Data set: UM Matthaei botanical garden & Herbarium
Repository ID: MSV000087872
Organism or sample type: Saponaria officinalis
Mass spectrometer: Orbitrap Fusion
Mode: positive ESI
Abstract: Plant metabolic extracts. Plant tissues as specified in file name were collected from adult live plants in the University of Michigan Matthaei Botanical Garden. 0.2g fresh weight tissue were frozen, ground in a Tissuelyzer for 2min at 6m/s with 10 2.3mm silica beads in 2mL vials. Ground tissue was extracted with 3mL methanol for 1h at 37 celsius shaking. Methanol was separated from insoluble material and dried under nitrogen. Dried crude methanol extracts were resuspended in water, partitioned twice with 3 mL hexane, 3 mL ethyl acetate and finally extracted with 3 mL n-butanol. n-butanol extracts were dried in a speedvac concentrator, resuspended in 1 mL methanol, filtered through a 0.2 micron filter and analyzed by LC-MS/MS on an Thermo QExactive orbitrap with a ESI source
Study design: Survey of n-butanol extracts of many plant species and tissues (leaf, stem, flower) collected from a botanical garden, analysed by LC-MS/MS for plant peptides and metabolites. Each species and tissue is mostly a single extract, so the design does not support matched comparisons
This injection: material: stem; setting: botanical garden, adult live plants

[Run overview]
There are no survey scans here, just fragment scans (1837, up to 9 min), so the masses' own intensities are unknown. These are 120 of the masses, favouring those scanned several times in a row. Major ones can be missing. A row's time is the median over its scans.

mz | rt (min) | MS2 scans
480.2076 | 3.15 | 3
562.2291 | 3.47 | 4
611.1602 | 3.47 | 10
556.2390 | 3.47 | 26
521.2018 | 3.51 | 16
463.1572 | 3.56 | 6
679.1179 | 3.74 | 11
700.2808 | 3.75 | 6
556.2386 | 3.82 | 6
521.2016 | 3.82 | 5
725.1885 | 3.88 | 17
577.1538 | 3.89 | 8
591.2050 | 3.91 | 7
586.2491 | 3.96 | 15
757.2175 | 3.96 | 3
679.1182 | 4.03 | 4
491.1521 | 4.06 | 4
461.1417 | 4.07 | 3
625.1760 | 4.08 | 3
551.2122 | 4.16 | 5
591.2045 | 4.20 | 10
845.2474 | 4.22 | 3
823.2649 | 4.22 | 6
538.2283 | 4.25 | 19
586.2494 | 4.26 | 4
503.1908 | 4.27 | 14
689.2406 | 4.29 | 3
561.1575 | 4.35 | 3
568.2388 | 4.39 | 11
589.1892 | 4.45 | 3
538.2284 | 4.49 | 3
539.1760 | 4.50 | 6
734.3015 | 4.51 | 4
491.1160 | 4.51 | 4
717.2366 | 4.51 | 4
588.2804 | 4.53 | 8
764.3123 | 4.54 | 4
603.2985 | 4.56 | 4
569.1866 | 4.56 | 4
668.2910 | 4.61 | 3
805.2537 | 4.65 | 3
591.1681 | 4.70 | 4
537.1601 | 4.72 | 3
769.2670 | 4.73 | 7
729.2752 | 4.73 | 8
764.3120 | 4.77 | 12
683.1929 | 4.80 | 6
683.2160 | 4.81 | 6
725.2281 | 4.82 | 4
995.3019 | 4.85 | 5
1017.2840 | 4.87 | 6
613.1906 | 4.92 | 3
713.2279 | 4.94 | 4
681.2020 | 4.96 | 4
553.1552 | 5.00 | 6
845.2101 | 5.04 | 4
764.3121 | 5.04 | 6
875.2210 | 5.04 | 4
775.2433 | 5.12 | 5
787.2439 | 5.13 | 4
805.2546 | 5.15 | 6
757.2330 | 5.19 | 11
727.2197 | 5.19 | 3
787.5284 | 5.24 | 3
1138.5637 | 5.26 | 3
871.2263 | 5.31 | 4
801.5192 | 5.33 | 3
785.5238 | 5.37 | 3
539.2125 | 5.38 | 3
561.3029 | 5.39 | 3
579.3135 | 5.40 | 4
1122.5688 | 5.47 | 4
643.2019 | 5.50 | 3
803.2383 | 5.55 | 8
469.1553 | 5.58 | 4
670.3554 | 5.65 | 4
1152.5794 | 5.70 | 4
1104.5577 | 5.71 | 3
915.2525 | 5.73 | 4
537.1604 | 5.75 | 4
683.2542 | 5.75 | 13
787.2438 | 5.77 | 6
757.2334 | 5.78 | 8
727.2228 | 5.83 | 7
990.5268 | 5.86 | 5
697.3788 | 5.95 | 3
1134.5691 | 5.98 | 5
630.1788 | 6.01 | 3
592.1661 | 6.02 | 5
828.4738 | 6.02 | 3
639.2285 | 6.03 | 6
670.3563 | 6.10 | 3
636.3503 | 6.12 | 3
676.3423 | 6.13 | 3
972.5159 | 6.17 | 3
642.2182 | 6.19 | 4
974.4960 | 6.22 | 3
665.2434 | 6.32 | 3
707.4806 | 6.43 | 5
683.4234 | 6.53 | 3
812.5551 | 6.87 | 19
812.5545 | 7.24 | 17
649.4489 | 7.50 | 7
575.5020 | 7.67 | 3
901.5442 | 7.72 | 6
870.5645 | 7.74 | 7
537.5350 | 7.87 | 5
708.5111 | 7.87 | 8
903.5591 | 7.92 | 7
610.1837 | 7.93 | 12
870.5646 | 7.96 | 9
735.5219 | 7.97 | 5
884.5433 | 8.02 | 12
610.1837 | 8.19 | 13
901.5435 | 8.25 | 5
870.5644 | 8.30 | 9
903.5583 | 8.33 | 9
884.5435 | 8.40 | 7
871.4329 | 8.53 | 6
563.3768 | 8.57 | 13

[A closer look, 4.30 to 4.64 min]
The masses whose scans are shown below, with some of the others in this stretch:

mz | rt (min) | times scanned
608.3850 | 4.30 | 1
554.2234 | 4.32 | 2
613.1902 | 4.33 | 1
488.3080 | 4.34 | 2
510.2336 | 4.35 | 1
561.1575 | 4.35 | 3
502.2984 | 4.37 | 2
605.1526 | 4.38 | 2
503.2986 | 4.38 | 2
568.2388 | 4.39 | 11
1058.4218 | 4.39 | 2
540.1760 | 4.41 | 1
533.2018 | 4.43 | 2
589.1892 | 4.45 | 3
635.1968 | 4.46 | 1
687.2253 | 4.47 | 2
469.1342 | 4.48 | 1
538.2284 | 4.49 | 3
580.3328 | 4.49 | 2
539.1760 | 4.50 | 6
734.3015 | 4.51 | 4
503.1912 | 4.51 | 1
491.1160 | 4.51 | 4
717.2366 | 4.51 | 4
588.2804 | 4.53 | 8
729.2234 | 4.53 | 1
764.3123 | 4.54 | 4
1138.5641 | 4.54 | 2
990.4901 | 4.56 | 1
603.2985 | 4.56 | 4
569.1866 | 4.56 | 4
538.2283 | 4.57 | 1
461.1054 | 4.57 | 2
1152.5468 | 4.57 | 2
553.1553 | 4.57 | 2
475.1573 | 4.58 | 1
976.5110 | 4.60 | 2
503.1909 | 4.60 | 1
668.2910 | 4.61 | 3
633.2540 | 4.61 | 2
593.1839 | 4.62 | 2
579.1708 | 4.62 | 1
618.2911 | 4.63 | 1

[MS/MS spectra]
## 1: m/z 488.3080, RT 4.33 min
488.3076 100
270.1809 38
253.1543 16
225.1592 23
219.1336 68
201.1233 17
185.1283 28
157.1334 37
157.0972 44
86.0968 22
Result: Ion C22H42N5O7+, likely [M+H]+ of C22H41N5O7; structure open. Likely class: Carboxylic acids and derivatives.
Annotated peaks: 488.3076 C22H42N5O7+ precursor; 270.1809 C13H24N3O3+; 253.1543 C13H21N2O3+; 225.1592 C12H21N2O2+; 219.1336 C9H19N2O4+; 201.1233 C9H17N2O3+; 185.1283 C9H17N2O2+; 157.1334 C8H17N2O+; 157.0972 C7H13N2O2+; 86.0968 C5H12N+

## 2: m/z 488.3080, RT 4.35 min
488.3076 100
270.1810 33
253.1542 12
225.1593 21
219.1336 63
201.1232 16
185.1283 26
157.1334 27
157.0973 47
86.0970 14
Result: Ion C22H42N5O7+, likely [M+H]+ of C22H41N5O7; structure open.
Annotated peaks: 488.3076 C22H42N5O7+ precursor; 270.1810 C13H24N3O3+; 253.1542 C13H21N2O3+; 225.1593 C12H21N2O2+; 219.1336 C9H19N2O4+; 201.1232 C9H17N2O3+; 185.1283 C9H17N2O2+; 157.1334 C8H17N2O+; 157.0973 C7H13N2O2+; 86.0970 C5H12N+

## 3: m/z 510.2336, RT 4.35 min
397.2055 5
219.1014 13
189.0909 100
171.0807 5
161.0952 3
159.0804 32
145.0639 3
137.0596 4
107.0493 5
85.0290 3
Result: Ion C25H36NO10+, likely [M+NH4]+ of C25H32O10; structure open.
Annotated peaks: 219.1014 C13H15O3+; 189.0909 C12H13O2+; 171.0807 C12H11O+; 159.0804 C11H11O+; 137.0596 C8H9O2+; 107.0493 C7H7O+
Structure candidates for C25H32O10 [M+NH4]+, most likely first: COc1cc(C2c3cc(O)ccc3CC(CO)C2COC2OC(CO)C(O)C(O)C2O)ccc1O: 0.25; COc1cc(C2OCC(Cc3ccc(O)cc3)C2COC2OC(CO)C(O)C(O)C2O)ccc1O (in silico): 0.04; Schizandriside, COc1cc(C2c3cc(O)c(OC)cc3CC(CO)C2COC2OCC(O)C(O)C2O)ccc1O: 0.04; other: 0.67

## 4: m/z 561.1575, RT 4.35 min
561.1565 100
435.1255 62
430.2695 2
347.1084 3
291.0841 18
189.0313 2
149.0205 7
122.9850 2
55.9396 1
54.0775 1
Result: Ion formula C25H30NaO13+; adduct and structure open.
Annotated peaks: 561.1565 C25H30NaO13+ precursor; 435.1255 C19H24NaO10+; 291.0841 C13H16NaO6+; 149.0205 C6H6NaO3+

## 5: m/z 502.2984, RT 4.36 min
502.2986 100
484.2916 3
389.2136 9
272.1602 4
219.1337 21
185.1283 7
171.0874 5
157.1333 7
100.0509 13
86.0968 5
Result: Ion formula C23H45NNaO9+; adduct and structure open. This ion alone may not settle the call.

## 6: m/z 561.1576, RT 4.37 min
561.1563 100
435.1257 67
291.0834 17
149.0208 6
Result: Ion formula C25H30NaO13+; adduct and structure open.
Annotated peaks: 561.1563 C25H30NaO13+ precursor; 435.1257 C19H24NaO10+; 291.0834 C13H16NaO6+; 149.0208 C6H6NaO3+

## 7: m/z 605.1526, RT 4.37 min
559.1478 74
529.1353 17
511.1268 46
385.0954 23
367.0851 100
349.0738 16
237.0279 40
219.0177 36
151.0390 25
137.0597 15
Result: Neutral losses: CH2O2 to 559.1478. Low-mass fragments fit 137.0597 C8H9O2+.

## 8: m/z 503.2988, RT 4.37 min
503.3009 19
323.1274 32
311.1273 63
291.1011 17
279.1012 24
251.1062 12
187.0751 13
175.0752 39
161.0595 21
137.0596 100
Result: Tentatively Ecdysterone, CC(C)(O)CCC(O)C(C)(O)C1CCC2(O)C3=CC(=O)C4CC(O)C(O)CC4(C)C3CCC12C (C27H44O7, [M+Na]+). This ion alone may not settle the call.
Annotated peaks: 503.3009 C27H44NaO7+ precursor; 251.1062 C17H15O2+; 187.0751 C12H11O2+; 175.0752 C11H11O2+; 161.0595 C10H9O2+; 137.0596 C8H9O2+

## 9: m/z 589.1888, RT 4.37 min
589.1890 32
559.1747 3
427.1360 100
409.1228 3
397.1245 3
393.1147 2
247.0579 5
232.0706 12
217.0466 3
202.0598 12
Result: Ion C27H34NaO13+, likely [M+Na]+ of C27H34O13; structure open.
Annotated peaks: 589.1890 C27H34NaO13+ precursor; 427.1360 C21H24NaO8+; 247.0579 C11H12NaO5+; 232.0706 C11H13NaO4+•; 202.0598 C10H11NaO3+•
Structure candidates for C27H34O13 [M+Na]+, most likely first: COc1cc(C=CCO)ccc1OC(CO)C(=O)c1cc(OC)c(OC2OC(CO)C(O)C(O)C2O)c(OC)c1 (in silico): 0.17; other: 0.83

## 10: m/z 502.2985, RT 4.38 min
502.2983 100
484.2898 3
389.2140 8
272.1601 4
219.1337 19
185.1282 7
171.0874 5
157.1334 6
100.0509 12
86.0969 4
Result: Ion formula C23H45NNaO9+; adduct and structure open. This ion alone may not settle the call.

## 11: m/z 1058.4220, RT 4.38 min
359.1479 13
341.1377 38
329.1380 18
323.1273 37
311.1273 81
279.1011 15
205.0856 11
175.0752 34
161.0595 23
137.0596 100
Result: Ion formula probably C52H68NO22+.
Annotated peaks: 359.1479 C20H23O6+; 341.1377 C20H21O5+; 329.1380 C19H21O5+; 323.1273 C20H19O4+; 311.1273 C19H19O4+; 279.1011 C18H15O3+; 205.0856 C12H13O3+; 175.0752 C11H11O2+; 161.0595 C10H9O2+; 137.0596 C8H9O2+

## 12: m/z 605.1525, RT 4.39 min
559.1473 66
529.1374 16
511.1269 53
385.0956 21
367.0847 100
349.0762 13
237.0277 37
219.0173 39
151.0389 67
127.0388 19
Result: Neutral losses: CH2O2 to 559.1473.

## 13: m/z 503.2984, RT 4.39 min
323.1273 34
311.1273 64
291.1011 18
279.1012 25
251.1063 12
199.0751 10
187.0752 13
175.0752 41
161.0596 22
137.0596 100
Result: Ion C27H44NaO7+, likely [M+Na]+ of C27H44O7; structure open. This ion alone may not settle the call.
Annotated peaks: 251.1063 C17H15O2+; 199.0751 C13H11O2+; 187.0752 C12H11O2+; 175.0752 C11H11O2+; 161.0596 C10H9O2+; 137.0596 C8H9O2+

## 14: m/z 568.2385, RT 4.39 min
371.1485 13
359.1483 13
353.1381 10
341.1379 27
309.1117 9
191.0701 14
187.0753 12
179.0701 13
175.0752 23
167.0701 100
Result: [M+NH4]+ of C27H34O12; a weak lead is Scorzonoside, COc1cc(C2Oc3c(OC)cc(C=CCO)cc3C2CO)cc(OC)c1OC1OC(CO)C(O)C(O)C1O or something close to it. Likely class: 2-arylbenzofuran flavonoids.
Annotated peaks: 371.1485 C21H23O6+; 359.1483 C20H23O6+; 341.1379 C20H21O5+; 309.1117 C19H17O4+; 191.0701 C11H11O3+; 187.0753 C12H11O2+; 179.0701 C10H11O3+; 175.0752 C11H11O2+; 167.0701 C9H11O3+
Structure candidates for C27H34O12 [M+NH4]+, most likely first: Scorzonoside, COc1cc(C2Oc3c(OC)cc(C=CCO)cc3C2CO)cc(OC)c1OC1OC(CO)C(O)C(O)C1O: 0.13; COc1cc(C2Oc3c(OC)cc(C=CCO)cc3C2COC2OC(CO)C(O)C(O)C2O)cc(OC)c1O: 0.04; other: 0.83

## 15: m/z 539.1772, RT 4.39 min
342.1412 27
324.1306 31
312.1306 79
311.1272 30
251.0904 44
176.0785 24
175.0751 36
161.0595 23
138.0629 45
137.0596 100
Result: Ion formula C25H31O13+; adduct and structure open. A better scan would help confirm this.

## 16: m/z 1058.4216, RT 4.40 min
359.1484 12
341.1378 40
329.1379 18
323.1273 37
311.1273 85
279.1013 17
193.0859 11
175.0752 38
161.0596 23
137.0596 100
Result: Ion formula probably C52H68NO22+.
Annotated peaks: 359.1484 C20H23O6+; 341.1378 C20H21O5+; 329.1379 C19H21O5+; 323.1273 C20H19O4+; 311.1273 C19H19O4+; 279.1013 C18H15O3+; 193.0859 C11H13O3+; 175.0752 C11H11O2+; 161.0596 C10H9O2+; 137.0596 C8H9O2+

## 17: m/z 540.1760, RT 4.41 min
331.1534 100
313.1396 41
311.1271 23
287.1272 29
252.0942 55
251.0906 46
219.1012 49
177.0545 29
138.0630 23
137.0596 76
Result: Low-mass fragments fit 137.0596 C8H9O2+.

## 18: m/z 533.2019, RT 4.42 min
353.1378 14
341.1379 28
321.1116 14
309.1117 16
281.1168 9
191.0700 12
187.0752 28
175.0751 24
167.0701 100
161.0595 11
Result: Elutes with scan 14, and the two masses fit one molecule, C27H34O12, as [M+NH4]+ there and [M+H-H2O]+ here. Going by this scan only: [M+H-H2O]+ of C27H34O12; a weak lead is COc1cc(C2Oc3c(OC)cc(C=CCO)cc3C2COC2OC(CO)C(O)C(O)C2O)cc(OC)c1O or something close to it.
Annotated peaks: 353.1378 C21H21O5+; 341.1379 C20H21O5+; 321.1116 C20H17O4+; 309.1117 C19H17O4+; 281.1168 C18H17O3+; 191.0700 C11H11O3+; 187.0752 C12H11O2+; 175.0751 C11H11O2+; 167.0701 C9H11O3+; 161.0595 C10H9O2+

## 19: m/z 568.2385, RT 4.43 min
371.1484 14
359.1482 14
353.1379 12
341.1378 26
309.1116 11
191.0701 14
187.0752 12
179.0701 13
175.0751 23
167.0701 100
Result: [M+NH4]+ of C27H34O12; a weak lead is Scorzonoside, COc1cc(C2Oc3c(OC)cc(C=CCO)cc3C2CO)cc(OC)c1OC1OC(CO)C(O)C(O)C1O or something close to it. Likely class: 2-arylbenzofuran flavonoids.
Annotated peaks: 371.1484 C21H23O6+; 359.1482 C20H23O6+; 341.1378 C20H21O5+; 309.1116 C19H17O4+; 191.0701 C11H11O3+; 187.0752 C12H11O2+; 179.0701 C10H11O3+; 175.0751 C11H11O2+; 167.0701 C9H11O3+
Structure candidates for C27H34O12 [M+NH4]+, most likely first: Scorzonoside, COc1cc(C2Oc3c(OC)cc(C=CCO)cc3C2CO)cc(OC)c1OC1OC(CO)C(O)C(O)C1O: 0.13; COc1cc(C2Oc3c(OC)cc(C=CCO)cc3C2COC2OC(CO)C(O)C(O)C2O)cc(OC)c1O: 0.04; other: 0.83

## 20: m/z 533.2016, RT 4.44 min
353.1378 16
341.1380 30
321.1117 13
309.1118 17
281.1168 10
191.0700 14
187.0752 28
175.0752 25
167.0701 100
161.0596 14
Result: Elutes with scan 14, and together they fit one molecule, C27H34O12, as [M+NH4]+ there and [M+H-H2O]+ here. The ion is then C27H33O11+.
Annotated peaks: 353.1378 C21H21O5+; 341.1380 C20H21O5+; 321.1117 C20H17O4+; 309.1118 C19H17O4+; 281.1168 C18H17O3+; 191.0700 C11H11O3+; 187.0752 C12H11O2+; 175.0752 C11H11O2+; 167.0701 C9H11O3+; 161.0596 C10H9O2+

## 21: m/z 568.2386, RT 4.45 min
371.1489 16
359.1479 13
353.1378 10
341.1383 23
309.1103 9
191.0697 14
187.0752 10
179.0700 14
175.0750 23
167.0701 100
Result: [M+NH4]+ of C27H34O12; a weak lead is Scorzonoside, COc1cc(C2Oc3c(OC)cc(C=CCO)cc3C2CO)cc(OC)c1OC1OC(CO)C(O)C(O)C1O or something close to it.
Annotated peaks: 371.1489 C21H23O6+; 359.1479 C20H23O6+; 341.1383 C20H21O5+; 191.0697 C11H11O3+; 187.0752 C12H11O2+; 179.0700 C10H11O3+; 175.0750 C11H11O2+; 167.0701 C9H11O3+
Structure candidates for C27H34O12 [M+NH4]+, most likely first: Scorzonoside, COc1cc(C2Oc3c(OC)cc(C=CCO)cc3C2CO)cc(OC)c1OC1OC(CO)C(O)C(O)C1O: 0.13; COc1cc(C2Oc3c(OC)cc(C=CCO)cc3C2COC2OC(CO)C(O)C(O)C2O)cc(OC)c1O: 0.04; other: 0.83

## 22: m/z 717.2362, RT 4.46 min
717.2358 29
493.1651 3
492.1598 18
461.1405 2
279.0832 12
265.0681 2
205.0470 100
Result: Ion formula probably C33H42NaO16+. A better scan would help confirm this.
Annotated peaks: 717.2358 C33H42NaO16+ precursor; 492.1598 C22H29NaO11+•; 279.0832 C12H16NaO6+; 205.0470 C9H10NaO4+

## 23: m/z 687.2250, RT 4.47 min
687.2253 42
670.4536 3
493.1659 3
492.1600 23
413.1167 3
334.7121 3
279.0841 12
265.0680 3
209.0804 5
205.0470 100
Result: Ion formula probably C32H40NaO15+.
Annotated peaks: 687.2253 C32H40NaO15+ precursor; 492.1600 C22H29NaO11+•; 279.0841 C12H16NaO6+; 209.0804 C11H13O4+; 205.0470 C9H10NaO4+

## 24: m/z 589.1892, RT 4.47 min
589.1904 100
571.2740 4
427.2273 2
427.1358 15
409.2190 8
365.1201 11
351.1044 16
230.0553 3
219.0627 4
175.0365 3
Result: Ion C27H34NaO13+, likely [M+Na]+ of C27H34O13; structure open.
Annotated peaks: 589.1904 C27H34NaO13+ precursor; 427.1358 C21H24NaO8+; 365.1201 C16H22NaO8+; 351.1044 C15H20NaO8+; 230.0553 C11H11NaO4+•; 219.0627 C10H12NaO4+; 175.0365 C8H8NaO3+

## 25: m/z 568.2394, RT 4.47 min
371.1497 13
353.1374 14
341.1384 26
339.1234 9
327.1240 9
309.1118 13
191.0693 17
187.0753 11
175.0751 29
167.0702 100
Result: [M+NH4]+ of C27H34O12; a weak lead is Scorzonoside, COc1cc(C2Oc3c(OC)cc(C=CCO)cc3C2CO)cc(OC)c1OC1OC(CO)C(O)C(O)C1O or something close to it.
Annotated peaks: 371.1497 C21H23O6+; 341.1384 C20H21O5+; 309.1118 C19H17O4+; 191.0693 C11H11O3+; 187.0753 C12H11O2+; 175.0751 C11H11O2+; 167.0702 C9H11O3+
Structure candidates for C27H34O12 [M+NH4]+, most likely first: Scorzonoside, COc1cc(C2Oc3c(OC)cc(C=CCO)cc3C2CO)cc(OC)c1OC1OC(CO)C(O)C(O)C1O: 0.13; COc1cc(C2Oc3c(OC)cc(C=CCO)cc3C2COC2OC(CO)C(O)C(O)C2O)cc(OC)c1O: 0.04; other: 0.83

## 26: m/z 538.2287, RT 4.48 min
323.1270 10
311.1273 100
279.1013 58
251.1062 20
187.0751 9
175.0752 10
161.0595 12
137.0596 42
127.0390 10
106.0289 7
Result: [M+NH4]+ of C26H32O11; a weak lead is Dehydrodiconiferyl alcohol 4-O-beta-D-glucopyranoside, COc1cc(C2Oc3c(OC)cc(C=CCO)cc3C2CO)ccc1OC1OC(CO)C(O)C(O)C1O or something close to it.
Annotated peaks: 311.1273 C19H19O4+; 279.1013 C18H15O3+; 251.1062 C17H15O2+; 187.0751 C12H11O2+; 175.0752 C11H11O2+; 161.0595 C10H9O2+; 137.0596 C8H9O2+

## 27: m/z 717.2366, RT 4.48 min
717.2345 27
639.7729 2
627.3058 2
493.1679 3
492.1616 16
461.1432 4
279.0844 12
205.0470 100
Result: Ion formula probably C33H42NaO16+. A better scan would help confirm this.
Annotated peaks: 717.2345 C33H42NaO16+ precursor; 461.1432 C23H25O10+; 279.0844 C12H16NaO6+; 205.0470 C9H10NaO4+

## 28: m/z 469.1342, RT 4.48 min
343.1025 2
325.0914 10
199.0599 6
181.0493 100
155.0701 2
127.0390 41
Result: Ion formula C21H25O12+; adduct and structure open.
Annotated peaks: 325.0914 C15H17O8+; 199.0599 C9H11O5+; 181.0493 C9H9O4+

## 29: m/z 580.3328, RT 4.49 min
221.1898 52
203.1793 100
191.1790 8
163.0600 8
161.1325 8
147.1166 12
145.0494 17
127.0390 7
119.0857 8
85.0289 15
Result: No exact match. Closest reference: Lyciumoside I, C=CC(C)(CCC=C(C)CCC=C(C)CCC=C(C)COC1OC(CO)C(O)C(O)C1O)OC1OC(CO)C(O)C(O)C1O ([M+NH4]+ 648.3954), shifted by -68.0626 (-C5H8). So [M+NH4]+ of C27H46O12. The link is tentative.
Annotated peaks: 221.1898 C15H25O+; 203.1793 C15H23+; 191.1790 C14H23+; 163.0600 C6H11O5+; 161.1325 C12H17+; 147.1166 C11H15+; 145.0494 C6H9O4+; 119.0857 C9H11+

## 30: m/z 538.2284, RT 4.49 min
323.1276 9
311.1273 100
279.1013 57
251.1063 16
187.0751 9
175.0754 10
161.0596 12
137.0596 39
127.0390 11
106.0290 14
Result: [M+NH4]+ of C26H32O11; a weak lead is Dehydrodiconiferyl alcohol 4-O-beta-D-glucopyranoside, COc1cc(C2Oc3c(OC)cc(C=CCO)cc3C2CO)ccc1OC1OC(CO)C(O)C(O)C1O or something close to it. Likely class: 2-arylbenzofuran flavonoids.
Annotated peaks: 311.1273 C19H19O4+; 279.1013 C18H15O3+; 251.1063 C17H15O2+; 187.0751 C12H11O2+; 175.0754 C11H11O2+; 161.0596 C10H9O2+; 137.0596 C8H9O2+

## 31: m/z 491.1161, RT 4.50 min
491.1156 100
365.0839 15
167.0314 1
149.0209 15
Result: Ion formula C21H24NaO12+; adduct and structure open.
Annotated peaks: 491.1156 C21H24NaO12+ precursor; 365.0839 C15H18NaO9+; 149.0209 C6H6NaO3+

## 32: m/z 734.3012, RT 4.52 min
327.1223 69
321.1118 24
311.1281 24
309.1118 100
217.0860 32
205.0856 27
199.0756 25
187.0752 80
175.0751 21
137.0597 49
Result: Ion C36H48NO15+, likely [M+NH4]+ of C36H44O15; structure open.
Annotated peaks: 327.1223 C19H19O5+; 321.1118 C20H17O4+; 311.1281 C19H19O4+; 309.1118 C19H17O4+; 217.0860 C13H13O3+; 205.0856 C12H13O3+; 199.0756 C13H11O2+; 187.0752 C12H11O2+; 175.0751 C11H11O2+; 137.0597 C8H9O2+

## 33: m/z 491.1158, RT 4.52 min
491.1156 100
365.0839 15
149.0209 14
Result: Ion formula C21H24NaO12+; adduct and structure open.
Annotated peaks: 491.1156 C21H24NaO12+ precursor; 365.0839 C15H18NaO9+; 149.0209 C6H6NaO3+

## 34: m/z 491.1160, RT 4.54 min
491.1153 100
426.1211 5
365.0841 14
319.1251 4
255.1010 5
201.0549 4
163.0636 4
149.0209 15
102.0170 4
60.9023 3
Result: Ion formula probably C21H24NaO12+.
Annotated peaks: 491.1153 C21H24NaO12+ precursor; 365.0841 C15H18NaO9+; 255.1010 C16H15O3+; 201.0549 C12H9O3+; 149.0209 C6H6NaO3+
Structure candidates for C21H24O12 [M+Na]+, most likely first: COc1cc(C(=O)OCC2OC(Oc3ccc(O)cc3O)C(O)C(O)C2O)cc(OC)c1O: 0.14; other: 0.86

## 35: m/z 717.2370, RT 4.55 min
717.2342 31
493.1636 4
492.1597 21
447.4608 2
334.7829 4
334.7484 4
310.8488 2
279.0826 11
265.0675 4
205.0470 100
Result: Ion formula C33H42NaO16+; adduct and structure open. A better scan would help confirm this.
Annotated peaks: 717.2342 C33H42NaO16+ precursor; 492.1597 C22H29NaO11+•; 265.0675 C11H14NaO6+; 205.0470 C9H10NaO4+

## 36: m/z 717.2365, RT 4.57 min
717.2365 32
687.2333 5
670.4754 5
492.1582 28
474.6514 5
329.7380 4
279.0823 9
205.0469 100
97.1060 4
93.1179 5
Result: Ion formula C33H42NaO16+; adduct and structure open. A better scan would help confirm this.
Annotated peaks: 717.2365 C33H42NaO16+ precursor; 205.0469 C9H10NaO4+

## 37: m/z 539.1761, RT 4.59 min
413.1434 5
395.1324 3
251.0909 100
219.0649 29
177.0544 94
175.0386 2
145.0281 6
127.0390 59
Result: Ion formula C25H31O13+; adduct and structure open.
Annotated peaks: 413.1434 C19H25O10+; 251.0909 C13H15O5+; 219.0649 C12H11O4+; 177.0544 C10H9O3+; 145.0281 C9H5O2+

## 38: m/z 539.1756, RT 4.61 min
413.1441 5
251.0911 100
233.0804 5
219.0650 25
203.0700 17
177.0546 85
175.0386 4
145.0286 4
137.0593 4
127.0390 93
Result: Ion formula C25H31O13+; adduct and structure open.
Annotated peaks: 413.1441 C19H25O10+; 251.0911 C13H15O5+; 233.0804 C13H13O4+; 219.0650 C12H11O4+; 203.0700 C12H11O3+; 177.0546 C10H9O3+

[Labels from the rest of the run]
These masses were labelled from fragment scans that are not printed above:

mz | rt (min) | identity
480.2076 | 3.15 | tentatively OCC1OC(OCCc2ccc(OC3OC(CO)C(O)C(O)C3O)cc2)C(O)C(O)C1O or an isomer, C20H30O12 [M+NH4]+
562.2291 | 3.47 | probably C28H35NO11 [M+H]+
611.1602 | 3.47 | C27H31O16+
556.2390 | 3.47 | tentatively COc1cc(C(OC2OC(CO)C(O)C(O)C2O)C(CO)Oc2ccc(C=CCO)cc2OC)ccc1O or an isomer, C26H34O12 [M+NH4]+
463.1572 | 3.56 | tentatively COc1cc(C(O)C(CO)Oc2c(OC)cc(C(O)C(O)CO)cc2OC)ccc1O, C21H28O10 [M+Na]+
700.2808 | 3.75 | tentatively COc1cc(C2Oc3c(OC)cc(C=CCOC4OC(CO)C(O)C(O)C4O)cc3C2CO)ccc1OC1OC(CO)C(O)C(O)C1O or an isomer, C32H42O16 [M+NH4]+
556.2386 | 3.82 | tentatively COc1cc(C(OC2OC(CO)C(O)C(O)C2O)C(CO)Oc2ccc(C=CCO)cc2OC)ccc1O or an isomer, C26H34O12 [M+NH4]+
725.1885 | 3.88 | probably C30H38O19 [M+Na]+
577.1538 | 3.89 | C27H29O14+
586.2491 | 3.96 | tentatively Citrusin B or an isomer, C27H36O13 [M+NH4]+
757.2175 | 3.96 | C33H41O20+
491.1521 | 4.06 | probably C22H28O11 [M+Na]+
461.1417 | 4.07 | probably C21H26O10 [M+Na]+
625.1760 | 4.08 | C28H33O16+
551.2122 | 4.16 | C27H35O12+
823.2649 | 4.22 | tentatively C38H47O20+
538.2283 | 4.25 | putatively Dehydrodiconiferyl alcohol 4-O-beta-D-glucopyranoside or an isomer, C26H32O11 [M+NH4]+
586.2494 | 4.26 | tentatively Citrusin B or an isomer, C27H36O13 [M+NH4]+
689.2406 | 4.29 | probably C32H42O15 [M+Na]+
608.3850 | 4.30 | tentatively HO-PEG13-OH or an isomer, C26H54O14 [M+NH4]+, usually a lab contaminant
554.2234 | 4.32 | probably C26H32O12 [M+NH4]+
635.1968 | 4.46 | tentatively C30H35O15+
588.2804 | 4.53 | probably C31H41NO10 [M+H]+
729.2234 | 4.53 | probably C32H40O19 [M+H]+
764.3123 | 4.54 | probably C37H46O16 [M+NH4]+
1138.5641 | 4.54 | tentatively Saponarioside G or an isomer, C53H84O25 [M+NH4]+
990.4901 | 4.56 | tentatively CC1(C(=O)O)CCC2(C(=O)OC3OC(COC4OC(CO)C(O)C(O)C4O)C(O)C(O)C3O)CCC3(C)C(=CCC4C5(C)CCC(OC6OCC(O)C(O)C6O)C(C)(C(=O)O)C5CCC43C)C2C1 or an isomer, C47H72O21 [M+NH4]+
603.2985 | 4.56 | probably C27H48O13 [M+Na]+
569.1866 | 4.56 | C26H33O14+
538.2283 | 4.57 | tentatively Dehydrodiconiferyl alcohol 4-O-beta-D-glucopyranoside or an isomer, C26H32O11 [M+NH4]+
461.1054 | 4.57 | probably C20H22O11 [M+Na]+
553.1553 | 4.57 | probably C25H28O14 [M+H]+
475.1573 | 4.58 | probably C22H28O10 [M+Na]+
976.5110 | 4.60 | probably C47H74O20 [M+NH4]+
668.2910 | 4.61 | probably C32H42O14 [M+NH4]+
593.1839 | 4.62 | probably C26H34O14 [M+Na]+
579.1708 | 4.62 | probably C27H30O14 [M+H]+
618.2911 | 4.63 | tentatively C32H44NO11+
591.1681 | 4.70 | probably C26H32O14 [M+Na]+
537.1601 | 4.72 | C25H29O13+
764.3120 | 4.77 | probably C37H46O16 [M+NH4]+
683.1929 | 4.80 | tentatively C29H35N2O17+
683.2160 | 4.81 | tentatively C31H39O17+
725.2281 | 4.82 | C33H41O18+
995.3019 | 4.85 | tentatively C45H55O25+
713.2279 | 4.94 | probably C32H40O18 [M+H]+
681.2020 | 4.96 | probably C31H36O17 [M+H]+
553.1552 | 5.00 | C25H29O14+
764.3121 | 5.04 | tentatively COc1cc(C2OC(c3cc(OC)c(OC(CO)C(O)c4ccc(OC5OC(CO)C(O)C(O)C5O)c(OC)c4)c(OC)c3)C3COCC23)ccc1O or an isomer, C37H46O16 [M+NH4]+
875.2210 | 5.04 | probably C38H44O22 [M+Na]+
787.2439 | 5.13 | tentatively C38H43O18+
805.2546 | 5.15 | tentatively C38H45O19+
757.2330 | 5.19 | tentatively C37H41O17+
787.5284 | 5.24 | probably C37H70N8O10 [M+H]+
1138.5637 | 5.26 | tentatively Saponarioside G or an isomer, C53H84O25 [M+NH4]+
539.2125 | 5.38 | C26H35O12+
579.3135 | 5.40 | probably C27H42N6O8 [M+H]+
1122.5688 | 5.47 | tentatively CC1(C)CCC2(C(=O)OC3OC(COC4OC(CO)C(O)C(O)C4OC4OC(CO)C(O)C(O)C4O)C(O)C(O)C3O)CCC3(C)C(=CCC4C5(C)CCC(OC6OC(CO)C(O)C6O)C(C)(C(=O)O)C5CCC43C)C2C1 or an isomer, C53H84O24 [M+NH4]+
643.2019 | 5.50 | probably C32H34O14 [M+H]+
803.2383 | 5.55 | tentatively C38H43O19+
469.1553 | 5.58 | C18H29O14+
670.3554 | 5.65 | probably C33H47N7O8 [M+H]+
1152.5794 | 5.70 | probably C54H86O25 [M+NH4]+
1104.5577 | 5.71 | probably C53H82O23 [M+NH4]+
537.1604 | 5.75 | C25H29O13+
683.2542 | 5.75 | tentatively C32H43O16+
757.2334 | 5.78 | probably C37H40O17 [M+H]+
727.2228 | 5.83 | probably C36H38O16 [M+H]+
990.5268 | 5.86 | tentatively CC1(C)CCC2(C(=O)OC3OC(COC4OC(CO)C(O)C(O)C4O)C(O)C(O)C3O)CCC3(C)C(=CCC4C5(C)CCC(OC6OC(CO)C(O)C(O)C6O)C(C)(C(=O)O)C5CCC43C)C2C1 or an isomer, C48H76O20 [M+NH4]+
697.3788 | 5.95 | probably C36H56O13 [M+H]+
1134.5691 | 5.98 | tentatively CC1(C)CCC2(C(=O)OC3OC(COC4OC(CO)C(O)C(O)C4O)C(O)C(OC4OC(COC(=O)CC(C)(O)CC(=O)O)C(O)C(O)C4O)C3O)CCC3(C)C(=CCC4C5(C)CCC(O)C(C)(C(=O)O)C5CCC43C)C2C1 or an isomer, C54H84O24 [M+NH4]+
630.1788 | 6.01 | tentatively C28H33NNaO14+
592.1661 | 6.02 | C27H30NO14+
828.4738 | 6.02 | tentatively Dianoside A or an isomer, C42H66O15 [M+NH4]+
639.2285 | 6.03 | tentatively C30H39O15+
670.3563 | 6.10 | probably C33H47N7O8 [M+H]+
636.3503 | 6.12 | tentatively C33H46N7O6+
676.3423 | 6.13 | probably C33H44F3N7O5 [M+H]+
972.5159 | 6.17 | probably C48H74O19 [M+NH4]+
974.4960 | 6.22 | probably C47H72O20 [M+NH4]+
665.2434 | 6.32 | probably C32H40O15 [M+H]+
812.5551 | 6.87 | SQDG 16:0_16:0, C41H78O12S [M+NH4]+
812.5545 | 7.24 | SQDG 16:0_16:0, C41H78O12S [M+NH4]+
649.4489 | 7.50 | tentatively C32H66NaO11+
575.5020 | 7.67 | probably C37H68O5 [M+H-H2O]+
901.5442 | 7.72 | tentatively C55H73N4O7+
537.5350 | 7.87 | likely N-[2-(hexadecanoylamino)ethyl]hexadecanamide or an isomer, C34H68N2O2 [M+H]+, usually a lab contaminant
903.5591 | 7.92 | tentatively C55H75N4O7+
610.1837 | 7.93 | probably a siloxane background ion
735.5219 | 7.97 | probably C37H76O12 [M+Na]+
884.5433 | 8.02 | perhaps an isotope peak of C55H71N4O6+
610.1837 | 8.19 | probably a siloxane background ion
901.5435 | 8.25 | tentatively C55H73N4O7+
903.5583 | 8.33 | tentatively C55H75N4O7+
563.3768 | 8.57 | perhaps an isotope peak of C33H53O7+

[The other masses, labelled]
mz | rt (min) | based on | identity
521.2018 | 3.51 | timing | probably [M+H-H2O]+ of the molecule that gives 556.2390 (C26H34O12)
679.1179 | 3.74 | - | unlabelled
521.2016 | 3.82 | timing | probably [M+H-H2O]+ of the molecule that gives 556.2386 (C26H34O12)
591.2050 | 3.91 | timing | probably [M+Na]+ of the molecule that gives 586.2491 (tentatively Citrusin B or an isomer)
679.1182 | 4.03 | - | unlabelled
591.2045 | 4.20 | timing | probably [M+Na]+ of the molecule that gives 586.2494 (tentatively Citrusin B or an isomer)
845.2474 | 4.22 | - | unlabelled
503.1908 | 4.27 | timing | probably [M+H-H2O]+ of the molecule that gives 538.2283 (C26H32O11)
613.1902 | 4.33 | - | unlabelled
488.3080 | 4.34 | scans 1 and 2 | probably C22H41N5O7 [M+H]+
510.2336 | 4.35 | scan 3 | probably C25H32O10 [M+NH4]+
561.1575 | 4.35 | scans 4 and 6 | C25H30NaO13+
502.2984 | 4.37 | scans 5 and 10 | probably C23H45NNaO9+
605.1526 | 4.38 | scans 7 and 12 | unlabelled
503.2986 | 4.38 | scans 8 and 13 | tentatively Ecdysterone, C27H44O7 [M+Na]+
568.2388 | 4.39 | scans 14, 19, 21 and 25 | tentatively Scorzonoside or an isomer, C27H34O12 [M+NH4]+
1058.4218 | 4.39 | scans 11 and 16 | tentatively C52H68NO22+
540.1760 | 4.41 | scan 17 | unlabelled
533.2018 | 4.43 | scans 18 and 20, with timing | tentatively COc1cc(C2Oc3c(OC)cc(C=CCO)cc3C2COC2OC(CO)C(O)C(O)C2O)cc(OC)c1O or an isomer, C27H34O12 [M+H-H2O]+, though it may just be [M+H-H2O]+ of the molecule that gives 568.2388 (tentatively Scorzonoside or an isomer)
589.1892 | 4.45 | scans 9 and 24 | probably C27H34O13 [M+Na]+
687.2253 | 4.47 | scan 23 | tentatively C32H40NaO15+
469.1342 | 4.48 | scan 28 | C21H25O12+
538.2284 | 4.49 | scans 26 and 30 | tentatively Dehydrodiconiferyl alcohol 4-O-beta-D-glucopyranoside or an isomer, C26H32O11 [M+NH4]+
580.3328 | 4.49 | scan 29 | probably C27H46O12 [M+NH4]+
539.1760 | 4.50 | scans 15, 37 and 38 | probably C25H31O13+
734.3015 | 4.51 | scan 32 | probably C36H44O15 [M+NH4]+
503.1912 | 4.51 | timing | probably [M+H-H2O]+ of the molecule that gives 538.2284 (C26H32O11)
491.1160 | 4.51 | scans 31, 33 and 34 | C21H24NaO12+
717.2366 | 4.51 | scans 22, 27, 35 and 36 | tentatively C33H42NaO16+
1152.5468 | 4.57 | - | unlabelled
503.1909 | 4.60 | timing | probably [M+H-H2O]+ of the molecule that gives 538.2283 (C26H32O11)
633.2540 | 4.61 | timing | probably [M+H-H2O]+ of the molecule that gives 668.2910 (C32H42O14)
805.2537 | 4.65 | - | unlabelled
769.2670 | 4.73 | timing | probably [M+Na]+ of the molecule that gives 764.3120 (C37H46O16)
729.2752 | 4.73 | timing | probably [M+H-H2O]+ of the molecule that gives 764.3120 (C37H46O16)
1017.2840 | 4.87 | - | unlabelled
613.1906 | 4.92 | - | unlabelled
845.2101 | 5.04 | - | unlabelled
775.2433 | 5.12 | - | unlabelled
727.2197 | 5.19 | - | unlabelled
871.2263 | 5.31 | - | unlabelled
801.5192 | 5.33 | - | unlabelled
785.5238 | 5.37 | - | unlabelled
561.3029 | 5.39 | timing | probably [M+H-H2O]+ of the molecule that gives 579.3135 (C27H42N6O8)
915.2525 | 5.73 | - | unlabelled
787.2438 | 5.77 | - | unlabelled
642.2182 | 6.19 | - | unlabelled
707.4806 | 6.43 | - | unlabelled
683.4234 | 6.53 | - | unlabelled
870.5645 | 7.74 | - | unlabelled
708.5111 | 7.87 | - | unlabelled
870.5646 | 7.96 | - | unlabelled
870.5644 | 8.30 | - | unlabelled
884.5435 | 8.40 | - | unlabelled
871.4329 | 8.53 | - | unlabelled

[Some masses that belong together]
- At 3.47 min, 2 masses probably come from one molecule, tentatively COc1cc(C(OC2OC(CO)C(O)C(O)C2O)C(CO)Oc2ccc(C=CCO)cc2OC)ccc1O or an isomer (C26H34O12): 556.2390 [M+NH4]+ and 521.2018 [M+H-H2O]+.
- At 3.82 min, 2 masses probably come from one molecule, tentatively COc1cc(C(OC2OC(CO)C(O)C(O)C2O)C(CO)Oc2ccc(C=CCO)cc2OC)ccc1O or an isomer (C26H34O12): 556.2386 [M+NH4]+ and 521.2016 [M+H-H2O]+.
- At 3.96 min, 2 masses probably come from one molecule, tentatively Citrusin B or an isomer (C27H36O13): 586.2491 [M+NH4]+ and 591.2050 [M+Na]+.
- At 4.25 min, 2 masses probably come from one molecule, putatively Dehydrodiconiferyl alcohol 4-O-beta-D-glucopyranoside or an isomer (C26H32O11): 538.2283 [M+NH4]+ and 503.1908 [M+H-H2O]+.
- At 4.26 min, 2 masses probably come from one molecule, tentatively Citrusin B or an isomer (C27H36O13): 586.2494 [M+NH4]+ and 591.2045 [M+Na]+.
- At 4.49 min, 2 masses probably come from one molecule, tentatively Dehydrodiconiferyl alcohol 4-O-beta-D-glucopyranoside or an isomer (C26H32O11): 538.2284 [M+NH4]+ and 503.1912 [M+H-H2O]+.
- At 4.57 min, 2 masses probably come from one molecule, tentatively Dehydrodiconiferyl alcohol 4-O-beta-D-glucopyranoside or an isomer (C26H32O11): 538.2283 [M+NH4]+ and 503.1909 [M+H-H2O]+.
- At 4.61 min, 2 masses probably come from one molecule, C32H42O14: 668.2910 [M+NH4]+ and 633.2540 [M+H-H2O]+.
- At 4.77 min, 3 masses probably come from one molecule, C37H46O16: 764.3120 [M+NH4]+, 769.2670 [M+Na]+ and 729.2752 [M+H-H2O]+.
- At 5.40 min, 2 masses probably come from one molecule, C27H42N6O8: 579.3135 [M+H]+ and 561.3029 [M+H-H2O]+.